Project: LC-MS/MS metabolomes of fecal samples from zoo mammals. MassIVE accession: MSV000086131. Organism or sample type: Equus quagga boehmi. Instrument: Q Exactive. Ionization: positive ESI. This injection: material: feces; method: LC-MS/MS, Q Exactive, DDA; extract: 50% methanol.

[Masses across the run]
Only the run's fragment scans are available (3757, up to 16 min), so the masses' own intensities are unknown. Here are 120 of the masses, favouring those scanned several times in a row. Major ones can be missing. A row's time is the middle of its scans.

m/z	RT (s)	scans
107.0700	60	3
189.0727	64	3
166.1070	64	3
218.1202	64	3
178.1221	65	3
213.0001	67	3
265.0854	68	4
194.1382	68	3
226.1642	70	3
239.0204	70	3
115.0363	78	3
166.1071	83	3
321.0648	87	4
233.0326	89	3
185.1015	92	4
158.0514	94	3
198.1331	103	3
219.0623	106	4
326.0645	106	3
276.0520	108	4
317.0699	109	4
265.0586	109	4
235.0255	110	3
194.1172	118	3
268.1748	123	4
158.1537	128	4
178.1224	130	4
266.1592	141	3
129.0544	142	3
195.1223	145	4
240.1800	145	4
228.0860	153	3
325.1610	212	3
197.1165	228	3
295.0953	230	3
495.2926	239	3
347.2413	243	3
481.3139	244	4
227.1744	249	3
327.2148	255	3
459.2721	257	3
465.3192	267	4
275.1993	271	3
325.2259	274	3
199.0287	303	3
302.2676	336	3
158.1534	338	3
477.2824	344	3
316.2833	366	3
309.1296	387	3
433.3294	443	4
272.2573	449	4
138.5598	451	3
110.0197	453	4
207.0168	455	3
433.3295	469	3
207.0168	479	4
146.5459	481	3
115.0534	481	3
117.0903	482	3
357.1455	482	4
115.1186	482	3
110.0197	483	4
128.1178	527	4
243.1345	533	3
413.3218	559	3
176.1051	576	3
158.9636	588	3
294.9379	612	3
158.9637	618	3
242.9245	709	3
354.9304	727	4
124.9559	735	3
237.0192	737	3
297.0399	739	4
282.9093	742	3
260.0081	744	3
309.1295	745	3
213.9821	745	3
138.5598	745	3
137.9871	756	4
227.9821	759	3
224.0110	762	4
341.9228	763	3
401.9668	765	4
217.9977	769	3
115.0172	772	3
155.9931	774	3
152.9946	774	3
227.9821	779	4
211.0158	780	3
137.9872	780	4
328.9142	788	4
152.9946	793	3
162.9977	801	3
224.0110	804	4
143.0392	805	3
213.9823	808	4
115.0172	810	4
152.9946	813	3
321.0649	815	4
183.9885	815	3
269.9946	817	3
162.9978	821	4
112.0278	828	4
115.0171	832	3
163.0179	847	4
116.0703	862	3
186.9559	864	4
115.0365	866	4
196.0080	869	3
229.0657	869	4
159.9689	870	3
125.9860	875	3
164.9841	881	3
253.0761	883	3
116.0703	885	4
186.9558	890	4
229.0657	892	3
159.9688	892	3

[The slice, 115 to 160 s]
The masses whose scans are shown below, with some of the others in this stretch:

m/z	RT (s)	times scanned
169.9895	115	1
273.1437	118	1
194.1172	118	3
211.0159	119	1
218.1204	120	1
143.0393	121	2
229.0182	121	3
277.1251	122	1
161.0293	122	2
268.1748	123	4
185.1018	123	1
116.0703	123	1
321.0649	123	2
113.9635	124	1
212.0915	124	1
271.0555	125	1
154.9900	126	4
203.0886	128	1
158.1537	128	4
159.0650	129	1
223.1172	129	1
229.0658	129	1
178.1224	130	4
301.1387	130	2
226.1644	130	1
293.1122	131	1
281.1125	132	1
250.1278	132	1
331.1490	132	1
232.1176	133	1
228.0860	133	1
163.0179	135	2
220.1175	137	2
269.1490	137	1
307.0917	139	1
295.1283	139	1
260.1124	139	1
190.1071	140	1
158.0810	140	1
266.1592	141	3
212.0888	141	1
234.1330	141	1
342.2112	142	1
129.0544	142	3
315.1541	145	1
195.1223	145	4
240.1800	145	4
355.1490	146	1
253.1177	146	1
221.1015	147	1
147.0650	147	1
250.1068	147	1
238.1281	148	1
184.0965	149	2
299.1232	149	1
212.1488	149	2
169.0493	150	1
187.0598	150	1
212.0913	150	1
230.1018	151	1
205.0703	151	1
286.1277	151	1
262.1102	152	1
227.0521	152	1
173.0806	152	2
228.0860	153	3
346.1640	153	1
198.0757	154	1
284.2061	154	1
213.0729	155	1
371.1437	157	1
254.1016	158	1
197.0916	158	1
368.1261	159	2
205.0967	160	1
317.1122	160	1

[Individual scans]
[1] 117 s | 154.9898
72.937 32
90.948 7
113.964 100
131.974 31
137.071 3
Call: Likely inorganic or metal-containing ion.

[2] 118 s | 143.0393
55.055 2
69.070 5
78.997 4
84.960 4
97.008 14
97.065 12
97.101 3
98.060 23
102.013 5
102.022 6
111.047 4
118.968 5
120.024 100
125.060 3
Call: Fragments with one fitting formula: 98.060 C5H8NO+, 97.065 C6H9O+.

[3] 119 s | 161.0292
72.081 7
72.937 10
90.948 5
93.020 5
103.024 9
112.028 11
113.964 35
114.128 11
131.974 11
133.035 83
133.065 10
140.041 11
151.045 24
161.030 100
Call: Losses from the precursor: CO to 133.035.

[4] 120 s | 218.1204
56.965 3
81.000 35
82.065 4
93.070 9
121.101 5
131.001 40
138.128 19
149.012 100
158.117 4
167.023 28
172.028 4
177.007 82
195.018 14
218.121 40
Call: Ion formula probably C10H20NO2S+. Some main peaks are unassigned, so the spectrum may be mixed.

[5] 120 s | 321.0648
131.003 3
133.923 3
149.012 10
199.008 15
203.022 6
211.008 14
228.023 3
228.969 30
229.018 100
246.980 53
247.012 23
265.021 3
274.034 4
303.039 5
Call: Likely iron adduct ion: FeC15H18N2ONa+. A better scan would help confirm this.

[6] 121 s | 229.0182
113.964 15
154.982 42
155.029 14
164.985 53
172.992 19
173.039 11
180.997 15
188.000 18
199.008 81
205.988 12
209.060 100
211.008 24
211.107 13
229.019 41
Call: Likely iron adduct ion: FeC5H17O4S+. A better scan would help confirm this.

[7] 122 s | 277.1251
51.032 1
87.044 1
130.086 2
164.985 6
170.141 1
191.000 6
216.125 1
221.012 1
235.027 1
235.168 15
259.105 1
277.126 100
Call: Fragments with one fitting formula: 87.044 C4H7O2+.

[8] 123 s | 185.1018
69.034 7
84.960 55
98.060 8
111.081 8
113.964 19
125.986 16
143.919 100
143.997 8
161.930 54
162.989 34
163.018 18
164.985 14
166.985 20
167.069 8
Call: Ion formula probably C6H17O6+. This ion alone may not settle the call. Some main peaks are unassigned, so the spectrum may be mixed.

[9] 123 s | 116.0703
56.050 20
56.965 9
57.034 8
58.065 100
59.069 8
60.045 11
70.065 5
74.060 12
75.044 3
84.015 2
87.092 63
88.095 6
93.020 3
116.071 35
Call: Ion C5H10NO2+, likely [M+H]+ of C5H9NO2; structure open.
Annotated peaks:
116.071 = precursor
74.060 = C3H8NO+ (C2H2O lost)
70.065 = C4H8N+ (CH2O2 lost)
60.045 = C2H6NO+ (C3H4O lost)
58.065 = C3H8N+ (C2H2O2 lost)
57.034 = C3H5O+ (C2H5NO lost)
56.050 = C3H6N+ (C2H4O2 lost)

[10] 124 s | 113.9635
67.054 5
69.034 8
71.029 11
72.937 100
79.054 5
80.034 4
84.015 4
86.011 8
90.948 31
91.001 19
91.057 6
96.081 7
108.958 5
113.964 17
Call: Likely iron adduct ion: FeC2H4NO+.

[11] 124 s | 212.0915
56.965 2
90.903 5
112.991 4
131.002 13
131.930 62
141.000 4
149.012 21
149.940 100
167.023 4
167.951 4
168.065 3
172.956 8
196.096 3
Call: Ion formula probably C10H14NO4+. A better scan would help confirm this. Some main peaks are unassigned, so the spectrum may be mixed.

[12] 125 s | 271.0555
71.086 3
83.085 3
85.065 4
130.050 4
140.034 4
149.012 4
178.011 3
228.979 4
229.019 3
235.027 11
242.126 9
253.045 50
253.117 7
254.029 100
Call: Best formula C10H10N2O7 as [M+H]+; not identified further.
Annotated peaks:
254.029 = C10H8NO7+ (NH3 lost)
253.045 = C10H9N2O6+ (H2O lost)

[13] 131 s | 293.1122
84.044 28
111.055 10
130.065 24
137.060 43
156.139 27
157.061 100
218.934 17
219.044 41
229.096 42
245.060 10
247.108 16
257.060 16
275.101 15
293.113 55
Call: Ion formula C14H17N2O5+; adduct and structure open.
Annotated peaks:
293.113 = precursor
247.108 = C13H15N2O3+ (CH2O2 lost)
157.061 = C6H9N2O3+
137.060 = C8H9O2+
130.065 = C9H8N+
111.055 = C5H7N2O+
84.044 = C4H6NO+

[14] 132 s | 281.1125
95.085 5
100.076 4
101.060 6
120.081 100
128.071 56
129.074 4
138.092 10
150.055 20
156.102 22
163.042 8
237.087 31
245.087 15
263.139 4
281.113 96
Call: Ion C13H17N2O5+, likely [M+H]+ of C13H16N2O5; structure open.
Ranked candidates for C13H16N2O5 [M+H]+:
H-phe-asp-oh, NC(Cc1ccccc1)C(=O)NC(CC(=O)O)C(=O)O: 0.10
none of these: 0.90
Annotated peaks:
281.113 = precursor
237.087 = C11H13N2O4+ (C2H4O lost)
156.102 = C8H14NO2+
150.055 = C8H8NO2+
138.092 = C8H12NO+
128.071 = C6H10NO2+
120.081 = C8H10N+
101.060 = C5H9O2+
95.085 = C7H11+

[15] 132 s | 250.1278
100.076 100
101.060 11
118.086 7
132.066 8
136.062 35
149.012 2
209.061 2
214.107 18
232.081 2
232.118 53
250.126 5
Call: Ion formula C10H20NO6+; adduct and structure open.
Annotated peaks:
250.126 = precursor
232.118 = C10H18NO5+ (H2O lost)
214.107 = C10H16NO4+ (2 H2O lost)
132.066 = C5H10NO3+
118.086 = C5H12NO2+
101.060 = C5H9O2+
100.076 = C5H10NO+

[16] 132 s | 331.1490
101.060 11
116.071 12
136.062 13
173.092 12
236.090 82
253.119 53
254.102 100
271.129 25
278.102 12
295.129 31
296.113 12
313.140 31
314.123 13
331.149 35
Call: Ion C14H23N2O7+, likely [M+H]+ of C14H22N2O7; structure open.
Annotated peaks:
331.149 = precursor
314.123 = C14H20NO7+ (NH3 lost)
313.140 = C14H21N2O6+ (H2O lost)
296.113 = C14H18NO6+ (H2O + NH3 lost)
295.129 = C14H19N2O5+ (2 H2O lost)
278.102 = C14H16NO5+ (2 H2O + NH3 lost)
271.129 = C12H19N2O5+ (C2H4O2 lost)
254.102 = C12H16NO5+ (C2H7NO2 lost)
253.119 = C12H17N2O4+ (C2H6O3 lost)
173.092 = C7H13N2O3+
116.071 = C5H10NO2+
101.060 = C5H9O2+

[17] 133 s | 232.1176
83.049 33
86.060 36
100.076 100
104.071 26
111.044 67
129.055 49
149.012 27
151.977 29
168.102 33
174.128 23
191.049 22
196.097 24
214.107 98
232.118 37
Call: Ion formula probably C10H18NO5+.
Annotated peaks:
232.118 = precursor
214.107 = C10H16NO4+ (H2O lost)
196.097 = C10H14NO3+ (2 H2O lost)
168.102 = C9H14NO2+ (CH2O2 + H2O lost)
129.055 = C6H9O3+
111.044 = C6H7O2+
104.071 = C4H10NO2+
100.076 = C5H10NO+
86.060 = C4H8NO+
83.049 = C5H7O+

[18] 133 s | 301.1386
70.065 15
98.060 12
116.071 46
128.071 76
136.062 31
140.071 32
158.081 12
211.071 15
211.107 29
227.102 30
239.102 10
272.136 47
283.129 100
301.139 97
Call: Ion C13H21N2O6+, likely [M+H]+ of C13H20N2O6; structure open. Likely class: Carboxylic acids and derivatives.
Ranked candidates for C13H20N2O6 [M+H]+:
O=C(O)C1CCCN1C(=O)C1CCC(=O)N1CC(O)CO (in silico): 0.12
none of these: 0.88
Annotated peaks:
301.139 = precursor
283.129 = C13H19N2O5+ (H2O lost)
272.136 = C12H20N2O5+•
239.102 = C11H15N2O4+ (C2H6O2 lost)
227.102 = C10H15N2O4+ (C3H6O2 lost)
211.107 = C10H15N2O3+ (C3H6O3 lost)
211.071 = C9H11N2O4+ (C4H10O2 lost)
158.081 = C7H12NO3+
140.071 = C7H10NO2+
128.071 = C6H10NO2+
116.071 = C5H10NO2+
98.060 = C5H8NO+
70.065 = C4H8N+

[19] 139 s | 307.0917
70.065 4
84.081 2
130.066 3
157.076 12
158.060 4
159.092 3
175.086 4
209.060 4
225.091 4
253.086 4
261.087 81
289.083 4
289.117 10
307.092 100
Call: Ion C14H15N2O6+, likely [M+H]+ of C14H14N2O6; structure open. A better scan would help confirm this.
Annotated peaks:
307.092 = precursor
289.083 = C14H13N2O5+ (H2O lost)
261.087 = C13H13N2O4+ (CH2O2 lost)
175.086 = C10H11N2O+
158.060 = C10H8NO+
157.076 = C10H9N2+
70.065 = C4H8N+

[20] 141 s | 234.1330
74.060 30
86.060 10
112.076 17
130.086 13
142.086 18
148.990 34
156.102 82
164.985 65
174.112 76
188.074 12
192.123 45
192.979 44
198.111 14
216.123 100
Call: Ion C10H20NO5+, likely [M+H]+ of C10H19NO5; structure open.
Annotated peaks:
216.123 = C10H18NO4+ (H2O lost)
198.111 = C10H16NO3+ (2 H2O lost)
192.123 = C8H18NO4+ (C2H2O lost)
174.112 = C8H16NO3+ (C2H4O2 lost)
156.102 = C8H14NO2+ (C2H6O3 lost)
142.086 = C7H12NO2+ (C3H8O3 lost)
130.086 = C6H12NO2+
112.076 = C6H10NO+
86.060 = C4H8NO+
74.060 = C3H8NO+

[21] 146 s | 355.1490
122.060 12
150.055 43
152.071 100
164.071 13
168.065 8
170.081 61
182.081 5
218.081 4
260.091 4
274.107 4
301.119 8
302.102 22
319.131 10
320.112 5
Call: Ion C16H23N2O7+, likely [M+H]+ of C16H22N2O7; structure open.
Annotated peaks:
320.112 = C16H18NO6+ (H2O + NH3 lost)
302.102 = C16H16NO5+ (2 H2O + NH3 lost)
301.119 = C16H17N2O4+ (3 H2O lost)
218.081 = C12H12NO3+
182.081 = C9H12NO3+
170.081 = C8H12NO3+
168.065 = C8H10NO3+
164.071 = C9H10NO2+
152.071 = C8H10NO2+
150.055 = C8H8NO2+
122.060 = C7H8NO+

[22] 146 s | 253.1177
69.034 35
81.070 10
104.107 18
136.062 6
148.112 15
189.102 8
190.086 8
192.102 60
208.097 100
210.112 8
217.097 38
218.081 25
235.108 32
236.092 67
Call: Ion formula C12H17N2O4+; adduct and structure open.
Annotated peaks:
236.092 = C12H14NO4+ (NH3 lost)
235.108 = C12H15N2O3+ (H2O lost)
218.081 = C12H12NO3+ (H2O + NH3 lost)
217.097 = C12H13N2O2+ (2 H2O lost)
210.112 = C11H16NO3+ (HNCO lost)
208.097 = C11H14NO3+ (CH3NO lost)
192.102 = C11H14NO2+ (CH3NO2 lost)
190.086 = C11H12NO2+ (CH5NO2 lost)
189.102 = C11H13N2O+ (CH2O2 + H2O lost)
148.112 = C10H14N+
81.070 = C6H9+
69.034 = C4H5O+

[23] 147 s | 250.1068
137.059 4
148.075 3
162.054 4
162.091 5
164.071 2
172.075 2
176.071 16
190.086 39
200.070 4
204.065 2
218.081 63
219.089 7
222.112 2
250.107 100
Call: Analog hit: Sinapyl alcohol | COc1cc(C=CCO)cc(OC)c1O | [M+H-H2O]+ | delta +57.0215 | +C2H3NO. 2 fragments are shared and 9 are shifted. That gives C13H16NO4+. Treat the relationship as a lead only.
Annotated peaks:
250.107 = precursor
222.112 = C12H16NO3+ (CO lost)
219.089 = C12H13NO3+•
218.081 = C12H12NO3+ (CH4O lost)
204.065 = C11H10NO3+ (C2H6O lost)
200.070 = C12H10NO2+
190.086 = C11H12NO2+ (C2H4O2 lost)
176.071 = C10H10NO2+ (C3H6O2 lost)
172.075 = C11H10NO+ (C2H6O3 lost)
162.091 = C10H12NO+ (C3H4O3 lost)
148.075 = C9H10NO+
137.059 = C8H9O2+

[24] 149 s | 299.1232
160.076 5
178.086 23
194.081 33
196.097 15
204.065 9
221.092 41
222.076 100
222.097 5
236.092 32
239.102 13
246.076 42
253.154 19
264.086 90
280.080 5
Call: Ion formula C13H19N2O6+; adduct and structure open.
Annotated peaks:
264.086 = C13H14NO5+ (H2O + NH3 lost)
246.076 = C13H12NO4+ (2 H2O + NH3 lost)
239.102 = C11H15N2O4+ (C2H4O2 lost)
236.092 = C12H14NO4+ (CH5NO2 lost)
222.076 = C11H12NO4+ (C2H7NO2 lost)
221.092 = C11H13N2O3+ (C2H6O3 lost)
204.065 = C11H10NO3+
196.097 = C10H14NO3+
194.081 = C10H12NO3+
178.086 = C10H12NO2+
160.076 = C10H10NO+

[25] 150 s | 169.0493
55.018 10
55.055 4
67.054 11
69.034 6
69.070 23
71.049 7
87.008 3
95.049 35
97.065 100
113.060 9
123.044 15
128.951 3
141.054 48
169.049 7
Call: Ion formula C8H9O4+; adduct and structure open.
Annotated peaks:
169.049 = precursor
141.054 = C7H9O3+ (CO lost)
123.044 = C7H7O2+ (CH2O2 lost)
113.060 = C6H9O2+ (C2O2 lost)
97.065 = C6H9O+ (C2O3 lost)
95.049 = C6H7O+ (C2H2O3 lost)
71.049 = C4H7O+ (C4H2O3 lost)
69.070 = C5H9+ (C3O4 lost)
69.034 = C4H5O+
67.054 = C5H7+
55.018 = C3H3O+

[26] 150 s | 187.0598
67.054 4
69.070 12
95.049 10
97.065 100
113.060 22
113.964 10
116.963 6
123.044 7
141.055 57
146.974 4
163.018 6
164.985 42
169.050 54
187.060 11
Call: Ion formula probably C8H11O5+.
Ranked candidates for C8H10O5 [M+H]+:
Endothall, O=C(O)C1C2CCC(O2)C1C(=O)O: 0.22
none of these: 0.78
Annotated peaks:
187.060 = precursor
169.050 = C8H9O4+ (H2O lost)
141.055 = C7H9O3+ (CH2O2 lost)
123.044 = C7H7O2+ (CH2O2 + H2O lost)
113.060 = C6H9O2+ (C2H2O3 lost)
97.065 = C6H9O+ (C2H2O4 lost)
95.049 = C6H7O+ (C2H4O4 lost)
69.070 = C5H9+

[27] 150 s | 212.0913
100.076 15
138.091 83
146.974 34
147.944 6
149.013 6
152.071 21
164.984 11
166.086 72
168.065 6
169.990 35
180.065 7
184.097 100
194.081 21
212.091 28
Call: Ion formula C10H14NO4+; adduct and structure open.
Annotated peaks:
212.091 = precursor
194.081 = C10H12NO3+ (H2O lost)
184.097 = C9H14NO3+ (CO lost)
180.065 = C9H10NO3+ (CH4O lost)
168.065 = C8H10NO3+ (C2H4O lost)
166.086 = C9H12NO2+ (CH2O2 lost)
152.071 = C8H10NO2+ (C2H4O2 lost)
138.091 = C8H12NO+ (C2H2O3 lost)
100.076 = C5H10NO+

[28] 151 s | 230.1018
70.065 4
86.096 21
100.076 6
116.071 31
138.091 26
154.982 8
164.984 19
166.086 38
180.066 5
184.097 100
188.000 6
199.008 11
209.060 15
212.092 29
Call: Ion C10H16NO5+, likely [M+H]+ of C10H15NO5; structure open.
Annotated peaks:
212.092 = C10H14NO4+ (H2O lost)
184.097 = C9H14NO3+ (CH2O2 lost)
180.066 = C9H10NO3+
166.086 = C9H12NO2+ (CH2O2 + H2O lost)
138.091 = C8H12NO+ (C2H4O4 lost)
116.071 = C5H10NO2+
100.076 = C5H10NO+
86.096 = C5H12N+
70.065 = C4H8N+

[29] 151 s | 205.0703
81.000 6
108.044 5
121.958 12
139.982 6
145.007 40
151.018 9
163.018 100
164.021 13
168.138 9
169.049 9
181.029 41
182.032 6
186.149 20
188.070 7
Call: Ion formula probably C8H13O6+. This ion alone may not settle the call. Some main peaks are unassigned, so the spectrum may be mixed.

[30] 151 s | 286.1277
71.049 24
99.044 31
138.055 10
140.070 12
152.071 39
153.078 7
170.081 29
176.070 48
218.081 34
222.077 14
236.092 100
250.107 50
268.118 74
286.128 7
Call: Ion C13H20NO6+, likely [M+H]+ of C13H19NO6; structure open.
Ranked candidates for C13H19NO6 [M+H]+:
COC1=C(N2C(=O)CCC2CO)CC(O)(CO)CC1=O: 0.10
none of these: 0.90
Annotated peaks:
286.128 = precursor
268.118 = C13H18NO5+ (H2O lost)
250.107 = C13H16NO4+ (2 H2O lost)
236.092 = C12H14NO4+
222.077 = C11H12NO4+
218.081 = C12H12NO3+
176.070 = C10H10NO2+
170.081 = C8H12NO3+
152.071 = C8H10NO2+
140.070 = C7H10NO2+
138.055 = C7H8NO2+
99.044 = C5H7O2+
71.049 = C4H7O+

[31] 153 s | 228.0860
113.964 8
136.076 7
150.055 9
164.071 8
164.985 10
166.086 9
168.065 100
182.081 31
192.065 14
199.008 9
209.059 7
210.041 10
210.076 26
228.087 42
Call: Ion C10H14NO5+, likely [M+H]+ of C10H13NO5; structure open.
Annotated peaks:
228.087 = precursor
210.076 = C10H12NO4+ (H2O lost)
192.065 = C10H10NO3+ (2 H2O lost)
182.081 = C9H12NO3+ (CH2O2 lost)
168.065 = C8H10NO3+ (C2H4O2 lost)
166.086 = C9H12NO2+ (CH2O3 lost)
164.071 = C9H10NO2+ (CH2O2 + H2O lost)
150.055 = C8H8NO2+ (C2H6O3 lost)
136.076 = C8H10NO+ (C2H4O4 lost)

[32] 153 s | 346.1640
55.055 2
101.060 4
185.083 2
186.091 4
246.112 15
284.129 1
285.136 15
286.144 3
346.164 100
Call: The ion is best explained as C19H24NO5+.
Annotated peaks:
346.164 = precursor
286.144 = C17H20NO3+ (C2H4O2 lost)
285.136 = C17H19NO3+•
284.129 = C17H18NO3+ (C2H6O2 lost)
246.112 = C14H16NO3+
186.091 = C12H12NO+
185.083 = C12H11NO+•
101.060 = C5H9O2+
55.055 = C4H7+

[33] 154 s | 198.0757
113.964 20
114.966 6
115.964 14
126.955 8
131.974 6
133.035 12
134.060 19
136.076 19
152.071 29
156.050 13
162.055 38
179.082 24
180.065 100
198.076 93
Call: Ion formula C9H12NO4+; adduct and structure open.
Annotated peaks:
198.076 = precursor
180.065 = C9H10NO3+ (H2O lost)
162.055 = C9H8NO2+ (2 H2O lost)
152.071 = C8H10NO2+ (CH2O2 lost)
136.076 = C8H10NO+ (CH2O3 lost)
134.060 = C8H8NO+ (CH2O2 + H2O lost)

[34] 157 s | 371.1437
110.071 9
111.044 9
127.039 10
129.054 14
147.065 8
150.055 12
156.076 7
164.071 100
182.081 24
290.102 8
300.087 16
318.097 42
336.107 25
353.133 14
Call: Ion formula C16H23N2O8+; adduct and structure open.
Annotated peaks:
353.133 = C16H21N2O7+ (H2O lost)
336.107 = C16H18NO7+ (H2O + NH3 lost)
318.097 = C16H16NO6+ (2 H2O + NH3 lost)
300.087 = C16H14NO5+
290.102 = C15H16NO5+
182.081 = C9H12NO3+
164.071 = C9H10NO2+
150.055 = C8H8NO2+
147.065 = C6H11O4+
129.054 = C6H9O3+
127.039 = C6H7O3+
111.044 = C6H7O2+

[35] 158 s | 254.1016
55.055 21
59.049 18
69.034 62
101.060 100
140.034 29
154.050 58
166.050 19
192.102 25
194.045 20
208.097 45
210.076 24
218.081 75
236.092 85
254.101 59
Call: Ion C12H16NO5+, likely [M+H]+ of C12H15NO5; structure open.
Annotated peaks:
254.101 = precursor
236.092 = C12H14NO4+ (H2O lost)
218.081 = C12H12NO3+ (2 H2O lost)
210.076 = C10H12NO4+ (C2H4O lost)
208.097 = C11H14NO3+ (CH2O2 lost)
194.045 = C9H8NO4+ (C3H8O lost)
192.102 = C11H14NO2+ (CH2O3 lost)
166.050 = C8H8NO3+ (C4H8O2 lost)
154.050 = C7H8NO3+
140.034 = C6H6NO3+
101.060 = C5H9O2+
69.034 = C4H5O+
59.049 = C3H7O+
55.055 = C4H7+

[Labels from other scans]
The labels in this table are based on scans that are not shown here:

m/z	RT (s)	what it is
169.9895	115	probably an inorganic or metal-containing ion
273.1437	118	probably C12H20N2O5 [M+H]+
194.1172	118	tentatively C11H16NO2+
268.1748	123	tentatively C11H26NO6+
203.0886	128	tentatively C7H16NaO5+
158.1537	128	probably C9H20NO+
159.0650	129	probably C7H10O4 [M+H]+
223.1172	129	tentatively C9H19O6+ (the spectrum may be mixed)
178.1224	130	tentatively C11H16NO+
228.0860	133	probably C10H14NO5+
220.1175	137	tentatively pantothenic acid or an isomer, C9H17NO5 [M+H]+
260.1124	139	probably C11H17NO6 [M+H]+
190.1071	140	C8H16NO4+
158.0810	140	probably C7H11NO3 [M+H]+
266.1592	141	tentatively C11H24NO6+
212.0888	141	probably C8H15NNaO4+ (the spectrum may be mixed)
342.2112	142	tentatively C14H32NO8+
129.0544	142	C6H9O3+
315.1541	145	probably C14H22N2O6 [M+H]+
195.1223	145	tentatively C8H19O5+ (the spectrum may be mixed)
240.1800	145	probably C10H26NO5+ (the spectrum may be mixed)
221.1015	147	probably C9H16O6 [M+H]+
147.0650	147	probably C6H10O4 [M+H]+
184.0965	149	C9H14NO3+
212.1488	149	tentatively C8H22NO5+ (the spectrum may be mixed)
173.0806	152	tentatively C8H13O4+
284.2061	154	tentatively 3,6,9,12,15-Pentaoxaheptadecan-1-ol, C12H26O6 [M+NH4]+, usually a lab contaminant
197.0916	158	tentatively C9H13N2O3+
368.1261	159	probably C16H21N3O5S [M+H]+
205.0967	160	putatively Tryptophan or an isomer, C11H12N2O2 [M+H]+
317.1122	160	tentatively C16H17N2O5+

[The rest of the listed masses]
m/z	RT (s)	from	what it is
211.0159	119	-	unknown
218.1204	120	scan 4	tentatively C10H20NO2S+ (the spectrum may be mixed)
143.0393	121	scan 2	unknown
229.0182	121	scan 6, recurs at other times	probably an iron adduct ion (perhaps background, or a peak's tail)
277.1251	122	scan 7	unknown
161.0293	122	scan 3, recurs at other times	unknown (perhaps background, or a peak's tail)
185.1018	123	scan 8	tentatively C6H17O6+ (the spectrum may be mixed)
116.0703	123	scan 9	probably C5H9NO2 [M+H]+
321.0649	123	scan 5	probably an iron adduct ion
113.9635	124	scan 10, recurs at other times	probably an iron adduct ion (perhaps background, or a peak's tail)
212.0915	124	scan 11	tentatively C10H14NO4+ (the spectrum may be mixed)
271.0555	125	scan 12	probably C10H10N2O7 [M+H]+
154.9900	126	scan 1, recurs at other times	probably an inorganic or metal-containing ion (perhaps background, or a peak's tail)
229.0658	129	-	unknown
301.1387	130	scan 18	probably C13H20N2O6 [M+H]+
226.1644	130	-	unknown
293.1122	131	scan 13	C14H17N2O5+
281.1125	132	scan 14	probably C13H16N2O5 [M+H]+
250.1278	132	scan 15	C10H20NO6+
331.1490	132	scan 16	probably C14H22N2O7 [M+H]+
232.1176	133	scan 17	tentatively C10H18NO5+
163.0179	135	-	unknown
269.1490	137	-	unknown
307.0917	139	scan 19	probably C14H14N2O6 [M+H]+
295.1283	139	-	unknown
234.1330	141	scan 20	probably C10H19NO5 [M+H]+
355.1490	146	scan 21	probably C16H22N2O7 [M+H]+
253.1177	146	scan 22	C12H17N2O4+
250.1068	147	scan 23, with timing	probably [M+H-2H2O]+ of the molecule that gives 286.1277 (C13H19NO6)
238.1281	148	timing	probably [M+NH4]+ of the molecule that gives 221.1015 (C9H16O6)
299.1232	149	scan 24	C13H19N2O6+
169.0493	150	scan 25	C8H9O4+
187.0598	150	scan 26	tentatively C8H11O5+
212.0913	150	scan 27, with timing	probably [M+H-H2O]+ of the molecule that gives 230.1018 (C10H15NO5)
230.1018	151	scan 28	probably C10H15NO5 [M+H]+
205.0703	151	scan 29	tentatively C8H13O6+ (the spectrum may be mixed)
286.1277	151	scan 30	probably C13H19NO6 [M+H]+
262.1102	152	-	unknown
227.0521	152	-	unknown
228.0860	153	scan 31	probably C10H13NO5 [M+H]+
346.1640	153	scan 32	C19H24NO5+
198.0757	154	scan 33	C9H12NO4+
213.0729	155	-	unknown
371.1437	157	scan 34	C16H23N2O8+
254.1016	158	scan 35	probably C12H15NO5 [M+H]+

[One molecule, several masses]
- At 147 s, 2 masses probably come from one molecule, C9H16O6: 221.1015 [M+H]+ and 238.1281 [M+NH4]+.
- At 151 s, 2 masses probably come from one molecule, C10H15NO5: 230.1018 [M+H]+ and 212.0913 [M+H-H2O]+.
- At 151 s, 2 masses probably come from one molecule, C13H19NO6: 286.1277 [M+H]+ and 250.1068 [M+H-2H2O]+.